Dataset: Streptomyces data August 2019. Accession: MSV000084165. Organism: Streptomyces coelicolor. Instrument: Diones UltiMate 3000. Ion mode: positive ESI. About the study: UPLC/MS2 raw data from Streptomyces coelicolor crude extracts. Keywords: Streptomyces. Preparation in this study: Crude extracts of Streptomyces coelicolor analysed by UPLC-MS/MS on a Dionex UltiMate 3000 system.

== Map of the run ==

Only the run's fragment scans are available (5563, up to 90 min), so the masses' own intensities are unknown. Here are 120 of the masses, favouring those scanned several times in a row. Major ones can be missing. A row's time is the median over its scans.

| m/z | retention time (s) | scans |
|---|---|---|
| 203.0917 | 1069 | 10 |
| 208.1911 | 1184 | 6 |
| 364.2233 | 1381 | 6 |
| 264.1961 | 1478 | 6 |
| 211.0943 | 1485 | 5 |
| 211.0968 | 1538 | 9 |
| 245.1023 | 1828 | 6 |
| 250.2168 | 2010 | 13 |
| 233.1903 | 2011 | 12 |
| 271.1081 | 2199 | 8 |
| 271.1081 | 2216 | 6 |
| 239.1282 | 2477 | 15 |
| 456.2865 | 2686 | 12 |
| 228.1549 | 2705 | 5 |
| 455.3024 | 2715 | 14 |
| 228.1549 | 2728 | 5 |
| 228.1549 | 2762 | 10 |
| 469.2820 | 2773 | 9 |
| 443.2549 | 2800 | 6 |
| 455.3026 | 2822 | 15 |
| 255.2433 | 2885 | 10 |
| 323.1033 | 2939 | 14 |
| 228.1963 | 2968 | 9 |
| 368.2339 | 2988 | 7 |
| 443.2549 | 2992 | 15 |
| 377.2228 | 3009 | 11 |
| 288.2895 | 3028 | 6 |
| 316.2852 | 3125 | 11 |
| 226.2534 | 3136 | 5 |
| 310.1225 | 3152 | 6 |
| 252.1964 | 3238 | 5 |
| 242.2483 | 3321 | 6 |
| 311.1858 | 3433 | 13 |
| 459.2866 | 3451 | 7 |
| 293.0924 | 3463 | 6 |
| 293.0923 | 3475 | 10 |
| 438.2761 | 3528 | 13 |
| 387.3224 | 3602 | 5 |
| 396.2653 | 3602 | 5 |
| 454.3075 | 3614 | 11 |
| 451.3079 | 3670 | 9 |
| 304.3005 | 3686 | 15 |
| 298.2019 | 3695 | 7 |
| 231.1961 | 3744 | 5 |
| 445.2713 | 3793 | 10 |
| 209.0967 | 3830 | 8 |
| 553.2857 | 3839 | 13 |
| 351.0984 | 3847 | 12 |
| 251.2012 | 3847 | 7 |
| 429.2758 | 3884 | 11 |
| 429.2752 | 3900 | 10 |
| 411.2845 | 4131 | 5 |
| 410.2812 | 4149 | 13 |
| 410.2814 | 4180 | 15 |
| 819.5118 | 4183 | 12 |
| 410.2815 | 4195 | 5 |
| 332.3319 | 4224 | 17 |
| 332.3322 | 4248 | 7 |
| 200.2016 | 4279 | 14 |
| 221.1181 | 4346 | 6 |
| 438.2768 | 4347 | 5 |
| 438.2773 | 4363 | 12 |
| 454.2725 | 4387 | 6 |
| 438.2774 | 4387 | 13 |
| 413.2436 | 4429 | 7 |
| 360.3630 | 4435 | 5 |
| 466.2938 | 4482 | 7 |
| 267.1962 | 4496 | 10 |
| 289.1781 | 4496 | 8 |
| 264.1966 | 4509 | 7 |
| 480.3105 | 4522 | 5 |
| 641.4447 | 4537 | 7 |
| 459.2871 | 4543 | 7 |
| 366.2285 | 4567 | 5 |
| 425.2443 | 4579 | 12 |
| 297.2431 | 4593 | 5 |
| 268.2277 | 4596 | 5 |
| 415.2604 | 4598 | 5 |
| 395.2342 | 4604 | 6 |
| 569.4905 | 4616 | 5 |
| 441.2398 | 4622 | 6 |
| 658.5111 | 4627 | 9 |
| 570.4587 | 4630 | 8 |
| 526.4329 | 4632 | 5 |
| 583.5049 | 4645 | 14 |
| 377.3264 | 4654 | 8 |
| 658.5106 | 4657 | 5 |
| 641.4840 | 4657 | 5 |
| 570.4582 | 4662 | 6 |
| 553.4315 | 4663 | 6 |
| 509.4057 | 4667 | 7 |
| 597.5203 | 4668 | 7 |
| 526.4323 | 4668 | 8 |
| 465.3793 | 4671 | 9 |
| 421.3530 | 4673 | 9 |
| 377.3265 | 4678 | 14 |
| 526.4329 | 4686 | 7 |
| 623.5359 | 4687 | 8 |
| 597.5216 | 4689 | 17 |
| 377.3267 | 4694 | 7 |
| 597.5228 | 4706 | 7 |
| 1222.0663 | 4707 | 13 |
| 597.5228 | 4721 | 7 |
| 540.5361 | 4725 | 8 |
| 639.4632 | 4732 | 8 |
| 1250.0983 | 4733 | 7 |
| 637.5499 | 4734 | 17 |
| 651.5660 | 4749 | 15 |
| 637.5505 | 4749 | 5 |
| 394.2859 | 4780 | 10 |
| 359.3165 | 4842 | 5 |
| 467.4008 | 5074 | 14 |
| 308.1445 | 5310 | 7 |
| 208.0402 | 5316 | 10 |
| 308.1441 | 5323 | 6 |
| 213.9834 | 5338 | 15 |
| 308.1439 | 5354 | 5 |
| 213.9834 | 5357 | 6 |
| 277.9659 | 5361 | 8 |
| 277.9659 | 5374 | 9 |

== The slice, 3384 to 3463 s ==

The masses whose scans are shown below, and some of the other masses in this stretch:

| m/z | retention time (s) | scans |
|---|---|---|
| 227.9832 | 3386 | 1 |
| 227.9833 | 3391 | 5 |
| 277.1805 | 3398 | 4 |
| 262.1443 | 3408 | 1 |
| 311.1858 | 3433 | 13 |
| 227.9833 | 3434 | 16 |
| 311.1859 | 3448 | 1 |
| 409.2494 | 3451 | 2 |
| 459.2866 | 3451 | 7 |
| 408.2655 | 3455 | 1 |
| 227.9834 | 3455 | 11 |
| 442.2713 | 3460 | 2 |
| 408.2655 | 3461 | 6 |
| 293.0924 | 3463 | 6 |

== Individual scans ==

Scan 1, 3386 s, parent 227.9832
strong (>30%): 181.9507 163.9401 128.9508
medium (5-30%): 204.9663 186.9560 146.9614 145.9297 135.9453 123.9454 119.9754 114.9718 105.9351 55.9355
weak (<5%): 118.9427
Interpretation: Likely inorganic or metal-containing ion. (p = 0.80)

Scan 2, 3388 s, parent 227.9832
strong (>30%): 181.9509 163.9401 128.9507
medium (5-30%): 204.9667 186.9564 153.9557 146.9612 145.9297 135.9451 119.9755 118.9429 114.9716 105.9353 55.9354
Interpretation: Likely inorganic or metal-containing ion. (p = 0.80)

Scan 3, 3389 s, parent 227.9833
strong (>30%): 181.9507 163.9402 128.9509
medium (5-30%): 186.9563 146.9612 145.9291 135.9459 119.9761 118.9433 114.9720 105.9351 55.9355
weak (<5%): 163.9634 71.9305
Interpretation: Likely inorganic or metal-containing ion. (p = 0.80)

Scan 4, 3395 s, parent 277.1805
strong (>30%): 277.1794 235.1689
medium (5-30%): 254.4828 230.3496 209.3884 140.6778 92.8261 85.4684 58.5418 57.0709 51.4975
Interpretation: Ion formula probably C17H25O3+. A better scan would help confirm this. (p = 0.88).
Fragment ions: m/z 57.0709 C4H9+; m/z 235.1689 C15H23O2+; m/z 277.1794 C17H25O3+ (precursor)
Candidates for C17H24O3 [M+H]+, with the chance of each: CCC1(C)CCc2c(C)c(OC(C)=O)c(C)c(C)c2O1: 0.16; (2,6-ditert-butyl-4-formylphenyl) acetate, CC(=O)Oc1c(C(C)(C)C)cc(C=O)cc1C(C)(C)C: 0.10; [4-(3,5,5-trimethylhexanoyl)phenyl] acetate, CC(=O)Oc1ccc(C(=O)CC(C)CC(C)(C)C)cc1: 0.09; something else: 0.65

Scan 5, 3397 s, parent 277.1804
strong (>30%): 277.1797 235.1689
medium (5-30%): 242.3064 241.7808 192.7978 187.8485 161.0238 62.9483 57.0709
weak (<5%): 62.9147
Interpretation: Ion formula probably C17H25O3+. (p = 0.74).
Fragment ions: m/z 57.0709 C4H9+; m/z 235.1689 C15H23O2+; m/z 277.1797 C17H25O3+ (precursor)
Candidates for C17H24O3 [M+H]+, with the chance of each: (2,6-ditert-butyl-4-formylphenyl) acetate, CC(=O)Oc1c(C(C)(C)C)cc(C=O)cc1C(C)(C)C: 0.10; (2,4-ditert-butyl-6-formylphenyl) acetate, CC(=O)Oc1c(C=O)cc(C(C)(C)C)cc1C(C)(C)C: 0.05; C=C(C)Cc1c(O)cc(C(C)(C)C)c(OC(C)=O)c1C: 0.04; something else: 0.81

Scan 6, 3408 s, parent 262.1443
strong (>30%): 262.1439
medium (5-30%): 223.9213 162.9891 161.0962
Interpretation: Ion formula probably C15H20NO3+. (p = 0.88).
Fragment ions: m/z 161.0962 C11H13O+; m/z 262.1439 C15H20NO3+ (precursor)

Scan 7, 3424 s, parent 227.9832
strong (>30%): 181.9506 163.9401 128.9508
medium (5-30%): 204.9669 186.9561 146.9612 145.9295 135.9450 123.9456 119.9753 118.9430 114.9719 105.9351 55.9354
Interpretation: Likely inorganic or metal-containing ion. (p = 0.80)

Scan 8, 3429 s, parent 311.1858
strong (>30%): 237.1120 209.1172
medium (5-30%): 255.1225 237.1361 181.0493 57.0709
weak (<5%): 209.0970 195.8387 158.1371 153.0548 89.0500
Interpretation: Ion C17H27O5+, likely [M+H]+ of C17H26O5; structure open. (p = 0.82).
Fragment ions: m/z 57.0709 C4H9+; m/z 181.0493 C9H9O4+; m/z 209.0970 C15H13O+; m/z 209.1172 C12H17O3+; m/z 237.1120 C13H17O4+; m/z 255.1225 C13H19O5+

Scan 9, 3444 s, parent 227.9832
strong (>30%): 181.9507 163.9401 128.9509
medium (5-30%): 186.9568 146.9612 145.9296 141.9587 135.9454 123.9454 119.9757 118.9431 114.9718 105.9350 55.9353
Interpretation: Likely inorganic or metal-containing ion. (p = 0.80)

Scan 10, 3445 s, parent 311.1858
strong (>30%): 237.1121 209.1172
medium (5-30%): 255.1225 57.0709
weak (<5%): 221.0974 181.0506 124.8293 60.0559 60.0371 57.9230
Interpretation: Ion C17H27O5+, likely [M+H]+ of C17H26O5; structure open. (p = 0.81).
Fragment ions: m/z 57.0709 C4H9+; m/z 209.1172 C12H17O3+; m/z 237.1121 C13H17O4+; m/z 255.1225 C13H19O5+

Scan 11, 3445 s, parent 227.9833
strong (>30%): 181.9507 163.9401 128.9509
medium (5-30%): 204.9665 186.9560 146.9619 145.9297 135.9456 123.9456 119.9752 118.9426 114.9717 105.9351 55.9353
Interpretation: Likely inorganic or metal-containing ion. (p = 0.80)

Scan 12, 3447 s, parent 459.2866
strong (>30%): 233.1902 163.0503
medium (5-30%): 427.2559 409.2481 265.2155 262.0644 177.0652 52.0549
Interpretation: Candidate ion formulas, none certain: C26H39N2O5+, score 0.35.

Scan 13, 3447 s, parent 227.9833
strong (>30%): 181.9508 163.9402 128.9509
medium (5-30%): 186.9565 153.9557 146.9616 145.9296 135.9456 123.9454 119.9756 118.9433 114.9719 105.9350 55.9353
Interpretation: Likely inorganic or metal-containing ion. (p = 0.80)

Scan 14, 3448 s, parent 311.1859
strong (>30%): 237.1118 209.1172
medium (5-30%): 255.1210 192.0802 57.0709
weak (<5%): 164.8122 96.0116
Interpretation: Ion C17H27O5+, likely [M+H]+ of C17H26O5; structure open. (p = 0.81).
Fragment ions: m/z 57.0709 C4H9+; m/z 209.1172 C12H17O3+; m/z 237.1118 C13H17O4+

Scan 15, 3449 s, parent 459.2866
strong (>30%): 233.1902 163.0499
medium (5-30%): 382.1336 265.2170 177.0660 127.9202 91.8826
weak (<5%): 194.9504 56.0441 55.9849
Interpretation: Candidate ion formulas, none certain: C26H39N2O5+, score 0.40.

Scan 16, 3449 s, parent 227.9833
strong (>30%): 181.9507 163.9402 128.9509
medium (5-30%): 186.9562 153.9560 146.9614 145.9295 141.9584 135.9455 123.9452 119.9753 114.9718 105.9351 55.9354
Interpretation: Likely inorganic or metal-containing ion. (p = 0.80)

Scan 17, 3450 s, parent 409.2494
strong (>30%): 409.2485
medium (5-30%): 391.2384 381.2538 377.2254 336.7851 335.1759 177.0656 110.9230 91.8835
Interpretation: Ion formula probably C25H33N2O3+. (p = 0.71).
Fragment ions: m/z 177.0656 C9H9N2O2+; m/z 335.1759 C21H23N2O2+; m/z 381.2538 C24H33N2O2+; m/z 391.2384 C25H31N2O2+; m/z 409.2485 C25H33N2O3+ (precursor)

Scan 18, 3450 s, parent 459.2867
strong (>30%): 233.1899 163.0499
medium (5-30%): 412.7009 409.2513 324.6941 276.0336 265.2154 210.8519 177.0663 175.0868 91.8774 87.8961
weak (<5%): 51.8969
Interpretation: Candidate ion formulas, none certain: C26H39N2O5+, score 0.34.

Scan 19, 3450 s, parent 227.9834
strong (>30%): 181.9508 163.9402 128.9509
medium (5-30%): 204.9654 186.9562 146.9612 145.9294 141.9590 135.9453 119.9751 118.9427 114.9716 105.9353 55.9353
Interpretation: Likely inorganic or metal-containing ion. (p = 0.80)

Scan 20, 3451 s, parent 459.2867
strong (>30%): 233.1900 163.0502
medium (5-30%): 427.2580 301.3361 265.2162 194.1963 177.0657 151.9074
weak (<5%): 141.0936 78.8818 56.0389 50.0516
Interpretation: Candidate ion formulas, none certain: C26H39N2O5+, score 0.34.

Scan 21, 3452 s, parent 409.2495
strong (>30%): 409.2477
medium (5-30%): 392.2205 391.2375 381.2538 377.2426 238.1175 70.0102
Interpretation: Ion formula probably C25H33N2O3+. A better scan would help confirm this. (p = 0.69).
Fragment ions: m/z 381.2538 C24H33N2O2+; m/z 391.2375 C25H31N2O2+; m/z 409.2477 C25H33N2O3+ (precursor)

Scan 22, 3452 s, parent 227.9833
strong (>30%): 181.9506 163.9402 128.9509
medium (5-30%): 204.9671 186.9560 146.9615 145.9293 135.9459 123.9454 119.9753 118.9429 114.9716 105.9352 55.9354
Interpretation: Likely inorganic or metal-containing ion. (p = 0.80)

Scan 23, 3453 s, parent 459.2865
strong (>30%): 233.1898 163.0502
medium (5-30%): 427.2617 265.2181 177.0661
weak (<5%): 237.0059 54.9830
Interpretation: Candidate ion formulas, none certain: C26H39N2O5+, score 0.50.

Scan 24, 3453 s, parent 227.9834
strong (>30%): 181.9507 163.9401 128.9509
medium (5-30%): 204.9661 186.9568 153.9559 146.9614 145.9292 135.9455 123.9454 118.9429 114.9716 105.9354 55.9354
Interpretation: Likely inorganic or metal-containing ion. (p = 0.80)

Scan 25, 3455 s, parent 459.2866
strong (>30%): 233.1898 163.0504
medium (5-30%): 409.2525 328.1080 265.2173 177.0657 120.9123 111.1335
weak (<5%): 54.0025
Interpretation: Candidate ion formulas, none certain: C26H39N2O5+, score 0.46.

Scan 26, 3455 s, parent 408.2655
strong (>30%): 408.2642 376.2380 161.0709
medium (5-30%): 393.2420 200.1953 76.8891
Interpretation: Ion C25H34N3O2+, likely [M+H]+ of C25H33N3O2; structure open. (p = 0.75).
Fragment ions: m/z 161.0709 C9H9N2O+; m/z 376.2380 C24H30N3O+; m/z 393.2420 C24H31N3O2+•; m/z 408.2642 C25H34N3O2+ (precursor)
Candidates for C25H33N3O2 [M+H]+, with the chance of each: Premarineosin A, COC1=CC(c2ccc[nH]2)=NC12OC(C)CC1CCCCCCCc3ccc([nH]3)C12: 0.20; COC1=CC(c2ccc[nH]2)=NC1=Cc1ccc(CCCCCCCCCC(C)=O)[nH]1: 0.06; CCCCC1CCCCC(O)Cc2cc1c(C=C1N=C(c3ccc[nH]3)C=C1OC)[nH]2 (in silico): 0.03; something else: 0.71

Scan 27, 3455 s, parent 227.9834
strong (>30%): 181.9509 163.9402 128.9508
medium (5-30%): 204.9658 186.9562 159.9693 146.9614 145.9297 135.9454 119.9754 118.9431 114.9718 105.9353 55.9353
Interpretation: Likely inorganic or metal-containing ion. (p = 0.80)

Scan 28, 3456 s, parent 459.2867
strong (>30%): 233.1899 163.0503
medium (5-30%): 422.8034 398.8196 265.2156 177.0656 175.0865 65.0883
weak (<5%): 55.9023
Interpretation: Candidate ion formulas, none certain: C26H39N2O5+, score 0.28.

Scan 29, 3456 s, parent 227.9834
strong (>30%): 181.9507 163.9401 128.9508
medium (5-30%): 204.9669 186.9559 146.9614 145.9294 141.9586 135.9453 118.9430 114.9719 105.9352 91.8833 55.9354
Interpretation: Likely inorganic or metal-containing ion. (p = 0.80)

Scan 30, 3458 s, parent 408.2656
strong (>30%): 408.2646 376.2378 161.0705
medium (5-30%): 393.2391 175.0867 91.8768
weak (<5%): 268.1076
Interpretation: Ion C25H34N3O2+, likely [M+H]+ of C25H33N3O2; structure open. A better scan would help confirm this. (p = 0.71).
Fragment ions: m/z 161.0705 C9H9N2O+; m/z 175.0867 C10H11N2O+; m/z 268.1076 C15H14N3O2+; m/z 376.2378 C24H30N3O+; m/z 408.2646 C25H34N3O2+ (precursor)
Candidates for C25H33N3O2 [M+H]+, with the chance of each: Premarineosin A, COC1=CC(c2ccc[nH]2)=NC12OC(C)CC1CCCCCCCc3ccc([nH]3)C12: 0.27; COC1=CC(c2ccc[nH]2)=NC1=Cc1ccc(CCCCCCCCCC(C)=O)[nH]1: 0.05; something else: 0.68

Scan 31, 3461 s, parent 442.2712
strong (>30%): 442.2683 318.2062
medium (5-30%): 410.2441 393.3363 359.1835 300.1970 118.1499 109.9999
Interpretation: Candidate ion formulas, none certain: C25H36N3O4+, score 0.30. Losses from the precursor: CH4O to 410.2441.

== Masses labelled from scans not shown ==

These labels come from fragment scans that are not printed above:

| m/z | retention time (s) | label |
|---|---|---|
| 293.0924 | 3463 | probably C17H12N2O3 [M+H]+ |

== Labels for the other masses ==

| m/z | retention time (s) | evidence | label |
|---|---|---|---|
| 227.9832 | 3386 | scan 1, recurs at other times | probably an inorganic or metal-containing ion (perhaps background, or a peak's tail) |
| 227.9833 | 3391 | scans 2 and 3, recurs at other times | probably an inorganic or metal-containing ion (perhaps background, or a peak's tail) |
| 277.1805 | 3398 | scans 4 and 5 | tentatively C17H25O3+ |
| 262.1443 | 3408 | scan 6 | tentatively C15H20NO3+ |
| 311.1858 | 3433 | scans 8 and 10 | probably C17H26O5 [M+H]+ |
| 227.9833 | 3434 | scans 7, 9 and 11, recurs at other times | probably an inorganic or metal-containing ion (perhaps background, or a peak's tail) |
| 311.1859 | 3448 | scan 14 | probably C17H26O5 [M+H]+ |
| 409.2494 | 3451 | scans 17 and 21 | tentatively C25H33N2O3+ |
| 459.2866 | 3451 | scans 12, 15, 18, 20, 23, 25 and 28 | unlabelled |
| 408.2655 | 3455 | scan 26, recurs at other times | probably C25H33N3O2 [M+H]+ (perhaps background, or a peak's tail) |
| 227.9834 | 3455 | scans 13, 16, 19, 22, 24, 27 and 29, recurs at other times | probably an inorganic or metal-containing ion (perhaps background, or a peak's tail) |
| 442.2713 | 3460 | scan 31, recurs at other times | unlabelled (perhaps background, or a peak's tail) |
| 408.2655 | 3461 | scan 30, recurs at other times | probably C25H33N3O2 [M+H]+ (perhaps background, or a peak's tail) |